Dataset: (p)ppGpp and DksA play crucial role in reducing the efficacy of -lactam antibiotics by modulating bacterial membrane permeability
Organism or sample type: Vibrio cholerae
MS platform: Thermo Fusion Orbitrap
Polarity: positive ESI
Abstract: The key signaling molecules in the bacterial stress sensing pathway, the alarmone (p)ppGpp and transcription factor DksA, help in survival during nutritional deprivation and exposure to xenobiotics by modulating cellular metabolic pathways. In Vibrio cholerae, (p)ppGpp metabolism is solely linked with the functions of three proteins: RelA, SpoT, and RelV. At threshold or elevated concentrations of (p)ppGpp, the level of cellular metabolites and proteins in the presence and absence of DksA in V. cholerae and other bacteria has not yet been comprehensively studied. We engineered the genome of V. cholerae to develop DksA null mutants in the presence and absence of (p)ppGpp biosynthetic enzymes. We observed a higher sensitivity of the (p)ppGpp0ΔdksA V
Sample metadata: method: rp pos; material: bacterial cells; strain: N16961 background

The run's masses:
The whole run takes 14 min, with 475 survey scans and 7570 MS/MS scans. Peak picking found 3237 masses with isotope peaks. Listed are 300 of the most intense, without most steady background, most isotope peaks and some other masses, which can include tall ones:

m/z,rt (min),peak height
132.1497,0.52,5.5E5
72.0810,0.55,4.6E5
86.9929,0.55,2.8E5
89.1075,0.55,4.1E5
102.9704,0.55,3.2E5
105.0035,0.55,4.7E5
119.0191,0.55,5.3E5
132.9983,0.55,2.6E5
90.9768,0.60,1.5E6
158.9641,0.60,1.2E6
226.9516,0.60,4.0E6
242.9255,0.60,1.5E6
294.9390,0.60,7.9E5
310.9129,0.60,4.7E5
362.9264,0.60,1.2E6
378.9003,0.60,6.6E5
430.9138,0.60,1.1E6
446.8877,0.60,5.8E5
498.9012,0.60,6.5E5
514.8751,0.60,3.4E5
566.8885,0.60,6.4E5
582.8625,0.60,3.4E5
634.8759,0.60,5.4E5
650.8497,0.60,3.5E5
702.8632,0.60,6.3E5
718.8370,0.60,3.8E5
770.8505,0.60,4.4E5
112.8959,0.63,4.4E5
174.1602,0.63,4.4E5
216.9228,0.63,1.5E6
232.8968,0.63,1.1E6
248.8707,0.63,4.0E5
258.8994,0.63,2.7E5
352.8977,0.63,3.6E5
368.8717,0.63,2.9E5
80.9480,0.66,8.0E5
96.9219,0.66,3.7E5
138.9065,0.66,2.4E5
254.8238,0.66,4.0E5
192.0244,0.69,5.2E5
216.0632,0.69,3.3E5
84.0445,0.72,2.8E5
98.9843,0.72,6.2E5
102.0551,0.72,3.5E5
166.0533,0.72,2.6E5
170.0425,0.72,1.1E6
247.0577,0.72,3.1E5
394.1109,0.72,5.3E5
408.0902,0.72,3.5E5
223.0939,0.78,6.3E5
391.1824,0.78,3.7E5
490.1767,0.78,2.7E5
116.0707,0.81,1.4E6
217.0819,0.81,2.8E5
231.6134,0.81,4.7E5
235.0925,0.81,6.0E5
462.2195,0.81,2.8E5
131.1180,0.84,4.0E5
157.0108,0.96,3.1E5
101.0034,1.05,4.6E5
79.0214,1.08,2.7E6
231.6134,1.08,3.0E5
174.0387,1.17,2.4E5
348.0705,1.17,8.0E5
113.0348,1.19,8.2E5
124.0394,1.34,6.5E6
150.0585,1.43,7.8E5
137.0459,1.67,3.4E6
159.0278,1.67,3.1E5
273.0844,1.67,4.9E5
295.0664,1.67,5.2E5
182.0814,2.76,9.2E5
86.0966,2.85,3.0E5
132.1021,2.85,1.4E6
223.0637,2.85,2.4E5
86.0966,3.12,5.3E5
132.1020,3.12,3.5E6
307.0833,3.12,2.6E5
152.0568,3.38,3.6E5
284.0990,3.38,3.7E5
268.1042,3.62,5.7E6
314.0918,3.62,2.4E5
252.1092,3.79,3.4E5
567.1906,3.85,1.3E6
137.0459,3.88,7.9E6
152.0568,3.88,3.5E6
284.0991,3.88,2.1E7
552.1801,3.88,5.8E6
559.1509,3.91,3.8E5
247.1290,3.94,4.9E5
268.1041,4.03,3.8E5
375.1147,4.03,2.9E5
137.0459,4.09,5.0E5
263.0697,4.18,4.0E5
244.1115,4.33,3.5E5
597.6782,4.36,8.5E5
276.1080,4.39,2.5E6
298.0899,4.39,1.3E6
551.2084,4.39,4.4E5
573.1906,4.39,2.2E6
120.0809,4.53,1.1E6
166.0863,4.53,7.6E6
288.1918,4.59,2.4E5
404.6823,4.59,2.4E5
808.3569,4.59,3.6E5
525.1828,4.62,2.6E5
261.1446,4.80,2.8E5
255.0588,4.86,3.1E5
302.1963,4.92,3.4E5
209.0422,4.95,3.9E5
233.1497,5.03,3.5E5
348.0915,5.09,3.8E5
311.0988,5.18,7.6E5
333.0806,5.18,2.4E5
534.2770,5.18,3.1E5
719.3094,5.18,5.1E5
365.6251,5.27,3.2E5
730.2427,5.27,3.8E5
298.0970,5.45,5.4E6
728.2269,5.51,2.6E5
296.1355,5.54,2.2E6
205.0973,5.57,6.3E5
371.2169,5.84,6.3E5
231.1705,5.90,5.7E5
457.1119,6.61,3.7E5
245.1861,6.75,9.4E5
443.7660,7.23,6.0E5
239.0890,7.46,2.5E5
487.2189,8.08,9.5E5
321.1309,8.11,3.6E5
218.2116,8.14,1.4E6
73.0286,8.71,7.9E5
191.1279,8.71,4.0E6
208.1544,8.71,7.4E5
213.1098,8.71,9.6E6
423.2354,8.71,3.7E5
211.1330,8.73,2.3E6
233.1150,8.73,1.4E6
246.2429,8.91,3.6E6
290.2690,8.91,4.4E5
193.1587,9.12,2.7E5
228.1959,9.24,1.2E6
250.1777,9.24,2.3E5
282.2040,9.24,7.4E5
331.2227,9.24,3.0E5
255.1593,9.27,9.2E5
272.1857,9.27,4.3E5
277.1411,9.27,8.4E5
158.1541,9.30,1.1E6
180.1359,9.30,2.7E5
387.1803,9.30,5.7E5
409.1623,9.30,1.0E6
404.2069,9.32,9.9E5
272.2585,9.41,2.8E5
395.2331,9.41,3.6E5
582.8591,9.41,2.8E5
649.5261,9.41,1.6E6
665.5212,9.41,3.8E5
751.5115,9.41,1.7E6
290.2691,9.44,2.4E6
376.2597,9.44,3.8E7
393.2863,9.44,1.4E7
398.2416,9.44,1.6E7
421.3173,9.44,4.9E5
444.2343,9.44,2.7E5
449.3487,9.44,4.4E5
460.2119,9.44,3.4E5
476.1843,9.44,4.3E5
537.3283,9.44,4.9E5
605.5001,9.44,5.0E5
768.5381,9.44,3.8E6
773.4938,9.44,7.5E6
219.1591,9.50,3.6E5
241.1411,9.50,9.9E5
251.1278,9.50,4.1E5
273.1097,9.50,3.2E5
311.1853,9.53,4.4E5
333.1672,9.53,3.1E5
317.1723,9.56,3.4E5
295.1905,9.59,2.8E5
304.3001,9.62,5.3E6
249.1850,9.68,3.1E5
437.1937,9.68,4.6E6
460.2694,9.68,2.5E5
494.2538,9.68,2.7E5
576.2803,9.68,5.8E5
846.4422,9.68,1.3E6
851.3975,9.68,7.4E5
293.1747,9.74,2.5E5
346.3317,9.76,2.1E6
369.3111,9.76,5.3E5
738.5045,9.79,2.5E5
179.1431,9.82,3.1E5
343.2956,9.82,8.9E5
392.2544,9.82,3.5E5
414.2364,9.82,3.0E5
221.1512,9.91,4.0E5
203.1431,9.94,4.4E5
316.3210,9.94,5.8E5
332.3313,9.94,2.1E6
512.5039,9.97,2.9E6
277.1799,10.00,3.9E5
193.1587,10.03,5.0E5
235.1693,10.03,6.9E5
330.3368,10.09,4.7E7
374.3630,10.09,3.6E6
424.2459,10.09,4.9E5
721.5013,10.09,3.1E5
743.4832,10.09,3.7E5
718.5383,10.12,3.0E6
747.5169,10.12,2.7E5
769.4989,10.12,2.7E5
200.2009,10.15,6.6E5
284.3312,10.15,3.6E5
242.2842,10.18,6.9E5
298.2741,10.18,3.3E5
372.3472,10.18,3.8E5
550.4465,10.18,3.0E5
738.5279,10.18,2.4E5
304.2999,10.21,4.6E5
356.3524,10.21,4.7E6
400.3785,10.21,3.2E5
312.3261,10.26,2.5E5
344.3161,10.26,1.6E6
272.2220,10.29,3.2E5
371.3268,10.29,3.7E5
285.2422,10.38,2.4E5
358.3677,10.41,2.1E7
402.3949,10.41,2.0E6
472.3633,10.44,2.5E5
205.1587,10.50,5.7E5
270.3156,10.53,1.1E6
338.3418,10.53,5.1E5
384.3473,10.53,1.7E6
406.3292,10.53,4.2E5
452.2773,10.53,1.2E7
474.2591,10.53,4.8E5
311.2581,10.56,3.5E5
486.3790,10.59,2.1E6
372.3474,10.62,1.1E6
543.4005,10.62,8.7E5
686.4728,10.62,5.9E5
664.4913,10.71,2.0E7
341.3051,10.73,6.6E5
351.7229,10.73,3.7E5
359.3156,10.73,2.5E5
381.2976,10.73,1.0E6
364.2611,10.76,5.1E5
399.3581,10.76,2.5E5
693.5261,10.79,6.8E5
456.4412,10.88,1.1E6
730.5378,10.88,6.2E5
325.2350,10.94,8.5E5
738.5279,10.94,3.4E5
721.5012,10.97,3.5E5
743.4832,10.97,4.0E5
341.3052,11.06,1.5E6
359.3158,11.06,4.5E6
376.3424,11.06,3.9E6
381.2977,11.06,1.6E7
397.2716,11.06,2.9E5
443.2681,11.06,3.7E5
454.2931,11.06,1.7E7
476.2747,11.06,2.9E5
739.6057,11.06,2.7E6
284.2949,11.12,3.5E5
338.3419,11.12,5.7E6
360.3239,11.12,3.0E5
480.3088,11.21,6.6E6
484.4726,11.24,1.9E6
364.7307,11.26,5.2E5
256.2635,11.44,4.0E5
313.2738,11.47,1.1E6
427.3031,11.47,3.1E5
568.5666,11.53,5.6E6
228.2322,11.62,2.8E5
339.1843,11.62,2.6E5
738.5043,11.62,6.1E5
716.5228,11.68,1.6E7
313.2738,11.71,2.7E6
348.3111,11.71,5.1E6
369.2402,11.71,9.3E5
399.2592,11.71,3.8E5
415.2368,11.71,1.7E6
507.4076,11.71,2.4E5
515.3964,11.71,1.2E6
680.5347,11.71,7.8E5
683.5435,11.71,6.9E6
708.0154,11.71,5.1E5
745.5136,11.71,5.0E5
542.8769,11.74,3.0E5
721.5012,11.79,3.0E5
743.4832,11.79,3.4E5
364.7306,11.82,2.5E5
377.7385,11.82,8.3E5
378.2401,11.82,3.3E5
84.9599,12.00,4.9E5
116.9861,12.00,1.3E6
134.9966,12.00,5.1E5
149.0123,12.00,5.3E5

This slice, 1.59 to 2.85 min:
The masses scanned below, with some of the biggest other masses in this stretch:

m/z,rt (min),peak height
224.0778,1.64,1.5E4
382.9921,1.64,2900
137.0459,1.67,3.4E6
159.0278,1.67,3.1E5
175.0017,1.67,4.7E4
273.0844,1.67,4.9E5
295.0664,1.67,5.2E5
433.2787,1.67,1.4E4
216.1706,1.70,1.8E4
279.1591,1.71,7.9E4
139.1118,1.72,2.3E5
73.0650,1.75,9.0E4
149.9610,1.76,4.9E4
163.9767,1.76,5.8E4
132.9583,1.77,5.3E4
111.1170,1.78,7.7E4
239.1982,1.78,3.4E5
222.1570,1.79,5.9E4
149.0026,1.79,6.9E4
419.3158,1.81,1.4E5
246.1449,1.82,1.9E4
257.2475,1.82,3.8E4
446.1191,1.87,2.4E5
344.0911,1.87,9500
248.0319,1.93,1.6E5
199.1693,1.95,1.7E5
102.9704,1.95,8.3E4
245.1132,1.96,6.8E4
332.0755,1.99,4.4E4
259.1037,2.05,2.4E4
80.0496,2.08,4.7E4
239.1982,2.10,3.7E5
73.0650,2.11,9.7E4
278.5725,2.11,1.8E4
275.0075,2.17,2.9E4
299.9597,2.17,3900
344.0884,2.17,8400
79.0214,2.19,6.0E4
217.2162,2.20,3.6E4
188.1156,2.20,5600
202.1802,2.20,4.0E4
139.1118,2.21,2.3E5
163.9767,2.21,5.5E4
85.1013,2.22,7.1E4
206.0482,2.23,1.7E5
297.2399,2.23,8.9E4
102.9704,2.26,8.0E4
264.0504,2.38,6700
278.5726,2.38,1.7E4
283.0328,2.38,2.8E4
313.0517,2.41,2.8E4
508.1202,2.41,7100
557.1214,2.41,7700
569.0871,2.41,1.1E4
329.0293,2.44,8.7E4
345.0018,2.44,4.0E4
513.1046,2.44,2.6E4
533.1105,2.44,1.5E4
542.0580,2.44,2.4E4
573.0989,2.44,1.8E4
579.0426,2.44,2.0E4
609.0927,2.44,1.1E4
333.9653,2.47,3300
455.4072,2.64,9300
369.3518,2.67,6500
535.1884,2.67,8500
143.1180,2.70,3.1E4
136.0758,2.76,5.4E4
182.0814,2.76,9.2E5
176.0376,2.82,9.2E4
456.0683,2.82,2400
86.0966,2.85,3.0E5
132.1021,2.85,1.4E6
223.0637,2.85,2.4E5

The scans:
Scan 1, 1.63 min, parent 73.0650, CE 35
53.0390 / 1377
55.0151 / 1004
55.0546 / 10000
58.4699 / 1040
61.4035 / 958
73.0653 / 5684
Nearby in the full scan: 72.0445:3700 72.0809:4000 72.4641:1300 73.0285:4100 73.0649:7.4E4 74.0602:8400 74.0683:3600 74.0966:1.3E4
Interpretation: C4H9O+; most likely C4H8O as [M+H]+. No structure assigned. Likely class: Organooxygen compounds.
Peak assignments:
- 73.0653: precursor
- 55.0546: C4H7+
Chance of each structure for C4H8O [M+H]+:
- Butanone, CCC(C)=O (0.47)
- 2-methylpropanal, CC(C)C=O (0.11)
- none of these (0.42)

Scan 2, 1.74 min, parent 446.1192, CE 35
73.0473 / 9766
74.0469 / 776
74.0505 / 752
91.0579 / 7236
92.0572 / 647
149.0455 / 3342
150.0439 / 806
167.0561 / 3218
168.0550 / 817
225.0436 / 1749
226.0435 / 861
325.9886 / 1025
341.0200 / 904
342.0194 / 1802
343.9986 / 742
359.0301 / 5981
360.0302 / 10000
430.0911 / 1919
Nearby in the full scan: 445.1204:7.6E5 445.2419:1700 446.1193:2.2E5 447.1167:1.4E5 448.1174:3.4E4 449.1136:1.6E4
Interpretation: Reads as siloxane background ion.

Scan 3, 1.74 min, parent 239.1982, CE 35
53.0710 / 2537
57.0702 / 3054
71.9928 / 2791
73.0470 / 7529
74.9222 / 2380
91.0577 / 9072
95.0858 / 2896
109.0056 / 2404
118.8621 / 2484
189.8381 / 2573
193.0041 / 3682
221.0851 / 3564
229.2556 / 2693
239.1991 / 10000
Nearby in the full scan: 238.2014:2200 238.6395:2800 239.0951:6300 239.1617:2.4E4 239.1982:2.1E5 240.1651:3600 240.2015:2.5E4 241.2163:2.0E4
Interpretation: Reads as siloxane background ion. A better scan would help confirm this.

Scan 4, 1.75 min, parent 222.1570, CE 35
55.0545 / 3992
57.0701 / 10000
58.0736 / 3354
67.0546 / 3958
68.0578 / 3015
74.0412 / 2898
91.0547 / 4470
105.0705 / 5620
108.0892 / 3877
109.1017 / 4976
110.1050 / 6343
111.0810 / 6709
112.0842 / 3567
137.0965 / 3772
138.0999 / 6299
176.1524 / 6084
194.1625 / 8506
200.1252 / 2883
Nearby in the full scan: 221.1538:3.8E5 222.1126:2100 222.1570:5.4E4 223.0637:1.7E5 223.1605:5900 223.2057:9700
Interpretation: Ion formula C14H21O2+; adduct and structure open. What was isolated is the M+1 isotope of that ion.

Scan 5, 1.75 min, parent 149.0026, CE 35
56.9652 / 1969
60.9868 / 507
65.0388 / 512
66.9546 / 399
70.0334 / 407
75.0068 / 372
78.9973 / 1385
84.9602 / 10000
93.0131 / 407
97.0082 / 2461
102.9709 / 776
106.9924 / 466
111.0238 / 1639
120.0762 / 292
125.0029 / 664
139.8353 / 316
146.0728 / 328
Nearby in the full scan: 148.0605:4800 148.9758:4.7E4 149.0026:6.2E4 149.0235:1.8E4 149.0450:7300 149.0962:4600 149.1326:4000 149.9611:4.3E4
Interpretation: Likely calcium adduct ion: CaC5H5N2O+. The spectrum may be mixed.

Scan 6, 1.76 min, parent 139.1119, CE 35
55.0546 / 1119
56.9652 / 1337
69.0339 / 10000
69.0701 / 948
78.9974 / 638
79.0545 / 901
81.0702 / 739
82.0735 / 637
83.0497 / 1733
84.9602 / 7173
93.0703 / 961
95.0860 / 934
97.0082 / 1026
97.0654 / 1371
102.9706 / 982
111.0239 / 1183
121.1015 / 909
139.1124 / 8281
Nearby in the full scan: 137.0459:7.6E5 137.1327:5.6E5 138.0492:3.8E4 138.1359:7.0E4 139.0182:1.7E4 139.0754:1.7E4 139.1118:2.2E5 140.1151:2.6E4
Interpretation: C9H15O+; most likely C9H14O as [M+H]+. No structure assigned.
Peak assignments:
- 139.1124: precursor
- 121.1015: C9H13+
- 97.0654: C6H9O+
- 95.0860: C7H11+
- 93.0703: C7H9+
- 83.0497: C5H7O+
- 81.0702: C6H9+
- 79.0545: C6H7+
- 69.0701: C5H9+
- 69.0339: C4H5O+
- 55.0546: C4H7+
Chance of each structure for C9H14O [M+H]+:
- Isophorone, CC1=CC(=O)CC(C)(C)C1 (0.49)
- 3,4,5-trimethylcyclohex-2-en-1-one, CC1=CC(=O)CC(C)C1C (0.09)
- 3,5-dimethylcyclohept-2-en-1-one, CC1=CC(=O)CCC(C)C1 (0.05)
- 5-ethyl-3-methylcyclohex-2-en-1-one, CCC1CC(=O)C=C(C)C1 (0.05)
- none of these (0.32)

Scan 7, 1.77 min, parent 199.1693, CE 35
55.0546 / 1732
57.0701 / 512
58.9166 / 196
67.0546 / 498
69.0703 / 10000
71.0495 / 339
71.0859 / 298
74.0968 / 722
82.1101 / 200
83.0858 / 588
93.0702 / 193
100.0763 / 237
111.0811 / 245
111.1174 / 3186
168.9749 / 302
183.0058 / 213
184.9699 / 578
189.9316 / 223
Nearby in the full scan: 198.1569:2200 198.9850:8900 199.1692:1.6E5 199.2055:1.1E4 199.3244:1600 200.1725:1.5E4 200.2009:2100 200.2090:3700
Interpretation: C12H23O2+; most likely C12H22O2 as [M+H]+. No structure assigned.
Peak assignments:
- 111.1174: C8H15+
- 83.0858: C6H11+
- 69.0703: C5H9+
- 67.0546: C5H7+
- 57.0701: C4H9+
- 55.0546: C4H7+

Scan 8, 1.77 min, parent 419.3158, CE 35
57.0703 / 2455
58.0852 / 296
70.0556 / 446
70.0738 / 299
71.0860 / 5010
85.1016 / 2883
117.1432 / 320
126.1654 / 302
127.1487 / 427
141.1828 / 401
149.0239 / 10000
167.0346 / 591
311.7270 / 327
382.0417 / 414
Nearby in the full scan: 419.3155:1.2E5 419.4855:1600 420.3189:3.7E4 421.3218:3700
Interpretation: Candidate ion formulas, none certain: C26H43O4+, score 0.89. Top candidate: [M+H]+ of C26H42O4. Under C26H43O4+: assigned product ions: 167.0346 C8H7O4+, 149.0239 C8H5O3+, 127.1487 C9H19+, 85.1016 C6H13+, 71.0860 C5H11+, 57.0703 C4H9+. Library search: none. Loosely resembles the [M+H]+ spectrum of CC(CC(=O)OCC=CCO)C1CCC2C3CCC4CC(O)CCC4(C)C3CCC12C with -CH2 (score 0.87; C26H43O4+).

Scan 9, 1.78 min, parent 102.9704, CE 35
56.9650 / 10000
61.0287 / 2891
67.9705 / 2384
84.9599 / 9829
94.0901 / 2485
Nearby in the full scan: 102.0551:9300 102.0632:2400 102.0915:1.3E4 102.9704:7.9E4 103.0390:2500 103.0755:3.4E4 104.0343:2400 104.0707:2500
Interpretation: Reads as inorganic or metal-containing ion. A better scan would help confirm this.

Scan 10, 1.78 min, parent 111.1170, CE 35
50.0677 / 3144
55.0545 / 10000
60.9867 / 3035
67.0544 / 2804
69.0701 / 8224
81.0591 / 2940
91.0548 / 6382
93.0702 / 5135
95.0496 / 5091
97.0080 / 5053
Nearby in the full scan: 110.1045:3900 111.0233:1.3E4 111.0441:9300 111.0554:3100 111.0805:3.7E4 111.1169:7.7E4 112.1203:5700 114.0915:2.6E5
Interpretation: Ion formula C8H15+; adduct and structure open.

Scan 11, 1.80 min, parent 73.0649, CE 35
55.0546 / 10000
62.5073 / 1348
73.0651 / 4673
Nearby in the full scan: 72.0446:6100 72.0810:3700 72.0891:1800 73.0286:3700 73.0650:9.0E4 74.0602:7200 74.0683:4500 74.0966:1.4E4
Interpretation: Ion formula C4H9O+; adduct and structure open. A better scan would help confirm this.
Peak assignments:
- 73.0651: precursor
- 55.0546: C4H7+
Chance of each structure for C4H8O [M+H]+:
- 2-methylpropanal, CC(C)C=O (0.10)
- Butanone, CCC(C)=O (0.05)
- none of these (0.85)

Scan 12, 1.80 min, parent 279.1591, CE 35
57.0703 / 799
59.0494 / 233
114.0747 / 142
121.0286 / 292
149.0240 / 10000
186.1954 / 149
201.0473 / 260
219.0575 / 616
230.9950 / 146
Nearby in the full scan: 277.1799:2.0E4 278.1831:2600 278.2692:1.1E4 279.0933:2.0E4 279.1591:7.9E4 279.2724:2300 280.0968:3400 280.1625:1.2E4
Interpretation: Likely Dibutyl phthalate, CCCCOC(=O)c1ccccc1C(=O)OCCCC or a close isomer (C16H22O4, [M+H]+). Likely class: Benzene and substituted derivatives.
Peak assignments:
- 149.0240: C8H5O3+
- 57.0703: C4H9+

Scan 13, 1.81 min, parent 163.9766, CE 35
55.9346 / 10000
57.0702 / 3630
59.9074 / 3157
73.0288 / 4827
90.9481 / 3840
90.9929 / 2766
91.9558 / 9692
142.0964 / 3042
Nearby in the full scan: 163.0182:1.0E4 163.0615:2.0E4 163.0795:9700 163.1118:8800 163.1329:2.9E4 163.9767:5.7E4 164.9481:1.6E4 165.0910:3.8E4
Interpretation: Reads as inorganic or metal-containing ion.

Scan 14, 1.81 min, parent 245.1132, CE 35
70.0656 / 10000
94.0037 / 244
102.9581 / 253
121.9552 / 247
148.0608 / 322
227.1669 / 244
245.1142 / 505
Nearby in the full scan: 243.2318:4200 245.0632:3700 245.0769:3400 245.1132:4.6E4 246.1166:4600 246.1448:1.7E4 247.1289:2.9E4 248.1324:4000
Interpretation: Tentative composition C10H17N2O5+.
Peak assignments:
- 245.1142: precursor
- 70.0656: C4H8N+
Chance of each structure for C10H16N2O5 [M+H]+:
- Prolylglutamic acid, O=C(O)CCC(NC(=O)C1CCCN1)C(=O)O (0.43)
- none of these (0.57)

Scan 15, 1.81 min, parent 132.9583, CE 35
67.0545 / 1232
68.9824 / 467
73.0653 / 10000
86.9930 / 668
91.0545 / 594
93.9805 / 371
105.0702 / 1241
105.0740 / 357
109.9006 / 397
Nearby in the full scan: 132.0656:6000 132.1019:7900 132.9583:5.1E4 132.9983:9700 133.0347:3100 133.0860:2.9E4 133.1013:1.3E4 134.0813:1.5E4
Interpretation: No formula scored well. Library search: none. The spectrum may be mixed.

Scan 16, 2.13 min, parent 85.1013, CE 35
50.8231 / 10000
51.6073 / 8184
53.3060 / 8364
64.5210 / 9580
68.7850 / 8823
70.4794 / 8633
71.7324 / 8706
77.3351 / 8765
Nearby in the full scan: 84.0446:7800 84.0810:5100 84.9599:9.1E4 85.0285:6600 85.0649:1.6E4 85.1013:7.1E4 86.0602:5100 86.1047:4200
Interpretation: Tentative composition C6H13+. A better scan would help confirm this. Much of the strong signal is not assigned to this ion. The spectrum may be mixed.

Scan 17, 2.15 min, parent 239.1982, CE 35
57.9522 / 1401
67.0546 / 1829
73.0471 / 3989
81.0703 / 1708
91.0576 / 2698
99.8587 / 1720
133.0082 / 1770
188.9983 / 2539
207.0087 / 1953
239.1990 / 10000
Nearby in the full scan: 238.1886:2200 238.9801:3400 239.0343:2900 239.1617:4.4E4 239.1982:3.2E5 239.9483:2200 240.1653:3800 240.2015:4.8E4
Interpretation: Reads as siloxane background ion. A better scan would help confirm this.

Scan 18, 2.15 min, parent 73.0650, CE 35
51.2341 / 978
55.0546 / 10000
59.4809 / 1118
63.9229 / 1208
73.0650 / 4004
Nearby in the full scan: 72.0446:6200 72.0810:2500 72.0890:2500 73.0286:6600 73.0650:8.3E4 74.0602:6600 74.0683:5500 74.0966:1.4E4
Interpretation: Ion formula C4H9O+; adduct and structure open. A better scan would help confirm this.
Peak assignments:
- 73.0650: precursor
- 55.0546: C4H7+
Chance of each structure for C4H8O [M+H]+:
- 2-methylpropanal, CC(C)C=O (0.13)
- Butanone, CCC(C)=O (0.07)
- Butanal, CCCC=O (0.04)
- none of these (0.76)

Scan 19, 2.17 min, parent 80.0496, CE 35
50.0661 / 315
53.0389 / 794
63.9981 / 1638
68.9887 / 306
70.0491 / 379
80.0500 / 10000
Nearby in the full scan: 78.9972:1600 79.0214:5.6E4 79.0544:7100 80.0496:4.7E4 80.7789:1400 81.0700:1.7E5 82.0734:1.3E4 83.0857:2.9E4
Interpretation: Tentative composition C5H6N+. May be an in-source fragment.

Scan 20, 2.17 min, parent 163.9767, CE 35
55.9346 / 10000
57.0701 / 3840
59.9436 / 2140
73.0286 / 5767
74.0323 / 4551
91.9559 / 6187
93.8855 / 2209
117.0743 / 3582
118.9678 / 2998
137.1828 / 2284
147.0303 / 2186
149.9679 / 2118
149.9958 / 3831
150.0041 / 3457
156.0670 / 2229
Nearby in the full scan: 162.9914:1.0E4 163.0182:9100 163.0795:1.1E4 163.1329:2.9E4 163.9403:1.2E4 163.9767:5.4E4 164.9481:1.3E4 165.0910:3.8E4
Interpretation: Likely iron adduct ion: FeC3H8O4+. A better scan would help confirm this.

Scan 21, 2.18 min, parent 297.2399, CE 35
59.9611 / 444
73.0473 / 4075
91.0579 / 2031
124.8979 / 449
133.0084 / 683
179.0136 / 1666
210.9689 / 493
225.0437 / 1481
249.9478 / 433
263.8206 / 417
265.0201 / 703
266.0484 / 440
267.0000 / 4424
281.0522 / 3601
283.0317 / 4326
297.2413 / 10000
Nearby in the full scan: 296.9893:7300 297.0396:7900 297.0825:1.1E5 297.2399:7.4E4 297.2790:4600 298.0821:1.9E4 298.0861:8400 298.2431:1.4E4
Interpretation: Ion formula C16H34NaO3+; adduct and structure open. Another ion of the same compound would help confirm this. Much of the strong signal is not assigned to this ion. The spectrum may be mixed.

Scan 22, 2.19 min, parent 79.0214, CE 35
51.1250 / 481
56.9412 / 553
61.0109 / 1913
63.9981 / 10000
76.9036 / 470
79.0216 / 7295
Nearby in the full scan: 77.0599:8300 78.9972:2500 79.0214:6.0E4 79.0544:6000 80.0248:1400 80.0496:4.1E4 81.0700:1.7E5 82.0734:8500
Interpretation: Likely Dimethyl sulfoxide, C[S+](C)[O-] or a close isomer (C2H6OS, [M+H]+).
Peak assignments:
- 79.0216: precursor
- 61.0109: C2H5S+
Chance of each structure for C2H6OS [M+H]+:
- Dimethyl sulfoxide, C[S+](C)[O-] (0.39)
- 2-Mercaptoethanol, OCCS (0.11)
- 1-sulfanylethanol, CC(O)S (0.03)
- none of these (0.47)

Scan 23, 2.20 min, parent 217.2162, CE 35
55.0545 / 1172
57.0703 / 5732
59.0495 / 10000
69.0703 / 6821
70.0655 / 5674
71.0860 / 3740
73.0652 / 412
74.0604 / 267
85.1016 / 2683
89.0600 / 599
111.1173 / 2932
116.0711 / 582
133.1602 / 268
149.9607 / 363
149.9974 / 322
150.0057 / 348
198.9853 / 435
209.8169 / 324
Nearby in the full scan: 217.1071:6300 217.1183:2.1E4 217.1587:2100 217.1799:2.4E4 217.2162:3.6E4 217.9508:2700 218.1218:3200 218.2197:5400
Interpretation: Small ions: 89.0600 C4H9O2+, 85.1016 C6H13+, 71.0860 C5H11+, 59.0495 C3H7O+, 57.0703 C4H9+. No formula scored well. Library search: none. The spectrum may be mixed.

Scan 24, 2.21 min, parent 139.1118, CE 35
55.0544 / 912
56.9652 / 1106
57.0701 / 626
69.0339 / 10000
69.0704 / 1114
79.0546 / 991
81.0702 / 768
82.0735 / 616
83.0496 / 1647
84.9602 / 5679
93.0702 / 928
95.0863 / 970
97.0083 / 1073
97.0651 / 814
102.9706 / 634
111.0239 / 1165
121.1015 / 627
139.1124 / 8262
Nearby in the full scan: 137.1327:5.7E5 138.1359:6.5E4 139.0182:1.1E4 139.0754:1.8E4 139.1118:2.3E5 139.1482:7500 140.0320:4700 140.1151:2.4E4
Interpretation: C9H15O+; most likely C9H14O as [M+H]+. No structure assigned.
Peak assignments:
- 139.1124: precursor
- 121.1015: C9H13+
- 97.0651: C6H9O+
- 95.0863: C7H11+
- 93.0702: C7H9+
- 83.0496: C5H7O+
- 81.0702: C6H9+
- 79.0546: C6H7+
- 69.0704: C5H9+
- 69.0339: C4H5O+
- 57.0701: C4H9+
- 55.0544: C4H7+
Chance of each structure for C9H14O [M+H]+:
- Isophorone, CC1=CC(=O)CC(C)(C)C1 (0.49)
- 3,4,5-trimethylcyclohex-2-en-1-one, CC1=CC(=O)CC(C)C1C (0.09)
- 3,5-dimethylcyclohept-2-en-1-one, CC1=CC(=O)CCC(C)C1 (0.05)
- 5-ethyl-3-methylcyclohex-2-en-1-one, CCC1CC(=O)C=C(C)C1 (0.05)
- none of these (0.32)

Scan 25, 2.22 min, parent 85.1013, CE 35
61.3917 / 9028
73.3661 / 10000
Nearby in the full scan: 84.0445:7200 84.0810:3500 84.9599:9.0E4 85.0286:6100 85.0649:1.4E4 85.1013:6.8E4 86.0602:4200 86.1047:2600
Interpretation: Tentative composition C6H13+. A better scan would help confirm this. Much of the strong signal is not assigned to this ion. The spectrum may be mixed.

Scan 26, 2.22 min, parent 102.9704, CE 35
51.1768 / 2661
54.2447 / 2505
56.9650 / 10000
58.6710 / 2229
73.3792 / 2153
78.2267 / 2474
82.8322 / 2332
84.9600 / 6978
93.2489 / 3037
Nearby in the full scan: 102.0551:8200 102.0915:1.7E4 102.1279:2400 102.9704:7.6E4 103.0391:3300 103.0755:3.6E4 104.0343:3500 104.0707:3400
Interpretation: Reads as inorganic or metal-containing ion.

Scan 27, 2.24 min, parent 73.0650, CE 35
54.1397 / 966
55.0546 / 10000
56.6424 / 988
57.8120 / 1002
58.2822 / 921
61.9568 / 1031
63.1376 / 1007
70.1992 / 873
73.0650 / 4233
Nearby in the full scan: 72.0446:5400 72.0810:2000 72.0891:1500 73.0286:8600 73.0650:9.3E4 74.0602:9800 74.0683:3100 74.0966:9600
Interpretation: C4H9O+; most likely C4H8O as [M+H]+. No structure assigned. A better scan would help confirm this.
Peak assignments:
- 73.0650: precursor
- 55.0546: C4H7+
Chance of each structure for C4H8O [M+H]+:
- Tetrahydrofuran, C1CCOC1 (0.31)
- Butanone, CCC(C)=O (0.07)
- 2-methylpropanal, CC(C)C=O (0.05)
- Cyclobutanol, OC1CCC1 (0.03)
- none of these (0.54)

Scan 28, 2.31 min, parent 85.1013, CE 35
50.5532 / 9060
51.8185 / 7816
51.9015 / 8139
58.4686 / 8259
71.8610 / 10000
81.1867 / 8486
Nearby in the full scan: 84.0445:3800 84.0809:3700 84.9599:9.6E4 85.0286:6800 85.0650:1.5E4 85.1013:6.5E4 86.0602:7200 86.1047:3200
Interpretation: Ion formula C6H13+; adduct and structure open. A better scan would help confirm this. Much of the strong signal is not assigned to this ion. The spectrum may be mixed.

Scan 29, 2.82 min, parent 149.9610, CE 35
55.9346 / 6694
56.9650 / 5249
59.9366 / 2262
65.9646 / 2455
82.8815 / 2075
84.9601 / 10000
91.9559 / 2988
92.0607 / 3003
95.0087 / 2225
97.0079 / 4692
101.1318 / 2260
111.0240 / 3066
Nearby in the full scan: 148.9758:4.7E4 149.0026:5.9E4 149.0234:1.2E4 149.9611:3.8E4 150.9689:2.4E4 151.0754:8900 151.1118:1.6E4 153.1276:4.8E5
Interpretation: Reads as inorganic or metal-containing ion.

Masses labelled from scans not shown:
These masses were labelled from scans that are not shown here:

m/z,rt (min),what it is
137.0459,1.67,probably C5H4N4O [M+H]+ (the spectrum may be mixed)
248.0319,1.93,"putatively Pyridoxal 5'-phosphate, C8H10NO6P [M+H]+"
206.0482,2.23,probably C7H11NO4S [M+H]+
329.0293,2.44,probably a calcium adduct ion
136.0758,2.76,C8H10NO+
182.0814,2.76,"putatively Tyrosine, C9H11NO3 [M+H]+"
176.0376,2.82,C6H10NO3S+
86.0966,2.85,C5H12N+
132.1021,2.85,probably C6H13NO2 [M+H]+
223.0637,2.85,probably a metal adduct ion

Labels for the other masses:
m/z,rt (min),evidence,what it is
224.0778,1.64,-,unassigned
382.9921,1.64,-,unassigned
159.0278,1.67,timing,probably [M+Na]+ of the molecule that gives 137.0459 (C5H4N4O)
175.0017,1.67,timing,probably [M+K]+ of the molecule that gives 137.0459 (C5H4N4O)
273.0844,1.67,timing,probably [2M+H]+ of the molecule that gives 137.0459 (C5H4N4O)
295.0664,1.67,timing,probably [2M+Na]+ of the molecule that gives 137.0459 (C5H4N4O)
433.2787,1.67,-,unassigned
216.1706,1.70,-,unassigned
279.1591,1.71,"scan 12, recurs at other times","likely Dibutyl phthalate or an isomer, C16H22O4 [M+H]+, usually a lab contaminant (perhaps background, or a peak's tail)"
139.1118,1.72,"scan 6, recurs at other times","probably C9H14O [M+H]+ (perhaps background, or a peak's tail)"
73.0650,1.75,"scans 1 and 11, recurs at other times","probably C4H8O [M+H]+ (perhaps background, or a peak's tail)"
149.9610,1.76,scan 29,probably an inorganic or metal-containing ion
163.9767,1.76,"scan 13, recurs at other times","probably an inorganic or metal-containing ion (perhaps background, or a peak's tail)"
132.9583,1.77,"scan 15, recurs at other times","unassigned (perhaps background, or a peak's tail)"
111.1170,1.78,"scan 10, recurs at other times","probably C8H15+ (perhaps background, or a peak's tail)"
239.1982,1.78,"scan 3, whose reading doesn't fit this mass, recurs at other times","unassigned (perhaps background, or a peak's tail)"
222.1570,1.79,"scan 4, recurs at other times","perhaps an isotope peak of C14H21O2+ (perhaps background, or a peak's tail)"
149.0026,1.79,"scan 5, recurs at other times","probably a calcium adduct ion (perhaps background, or a peak's tail)"
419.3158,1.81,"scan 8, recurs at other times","unassigned (perhaps background, or a peak's tail)"
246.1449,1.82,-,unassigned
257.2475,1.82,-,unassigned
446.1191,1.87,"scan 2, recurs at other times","probably a siloxane background ion (perhaps background, or a peak's tail)"
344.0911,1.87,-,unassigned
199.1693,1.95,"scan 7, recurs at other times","probably C12H22O2 [M+H]+ (perhaps background, or a peak's tail)"
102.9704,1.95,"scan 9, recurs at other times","probably an inorganic or metal-containing ion (perhaps background, or a peak's tail)"
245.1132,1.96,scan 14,tentatively C10H17N2O5+
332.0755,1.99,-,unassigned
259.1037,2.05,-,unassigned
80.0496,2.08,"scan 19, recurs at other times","tentatively C5H6N+ (perhaps background, or a peak's tail)"
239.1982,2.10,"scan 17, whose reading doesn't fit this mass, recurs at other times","unassigned (perhaps background, or a peak's tail)"
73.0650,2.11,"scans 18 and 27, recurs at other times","probably C4H8O [M+H]+ (perhaps background, or a peak's tail)"
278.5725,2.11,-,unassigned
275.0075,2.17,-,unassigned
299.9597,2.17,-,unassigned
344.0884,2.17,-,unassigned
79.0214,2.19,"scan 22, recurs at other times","likely Dimethyl sulfoxide or an isomer, C2H6OS [M+H]+, usually a lab contaminant (perhaps background, or a peak's tail)"
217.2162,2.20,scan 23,unassigned
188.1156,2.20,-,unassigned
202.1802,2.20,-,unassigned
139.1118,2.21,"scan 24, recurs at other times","probably C9H14O [M+H]+ (perhaps background, or a peak's tail)"
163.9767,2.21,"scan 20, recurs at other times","probably an iron adduct ion (perhaps background, or a peak's tail)"
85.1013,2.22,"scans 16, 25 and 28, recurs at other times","tentatively C6H13+ (the spectrum may be mixed) (perhaps background, or a peak's tail)"
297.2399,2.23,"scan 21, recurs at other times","probably C16H34NaO3+ (the spectrum may be mixed) (perhaps background, or a peak's tail)"
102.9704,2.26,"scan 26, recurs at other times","probably an inorganic or metal-containing ion (perhaps background, or a peak's tail)"
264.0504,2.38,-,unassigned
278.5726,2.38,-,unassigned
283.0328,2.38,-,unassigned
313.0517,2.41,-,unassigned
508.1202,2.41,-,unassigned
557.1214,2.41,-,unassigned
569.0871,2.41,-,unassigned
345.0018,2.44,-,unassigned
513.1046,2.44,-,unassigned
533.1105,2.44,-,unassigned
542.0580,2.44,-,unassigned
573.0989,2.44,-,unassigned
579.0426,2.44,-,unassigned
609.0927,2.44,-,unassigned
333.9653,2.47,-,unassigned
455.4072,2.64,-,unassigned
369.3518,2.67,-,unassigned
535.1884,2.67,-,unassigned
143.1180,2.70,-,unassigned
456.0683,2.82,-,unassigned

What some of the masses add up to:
- At 1.67 min, 5 masses probably come from one molecule, C5H4N4O: 137.0459 [M+H]+, 159.0278 [M+Na]+, 175.0017 [M+K]+, 273.0844 [2M+H]+ and 295.0664 [2M+Na]+.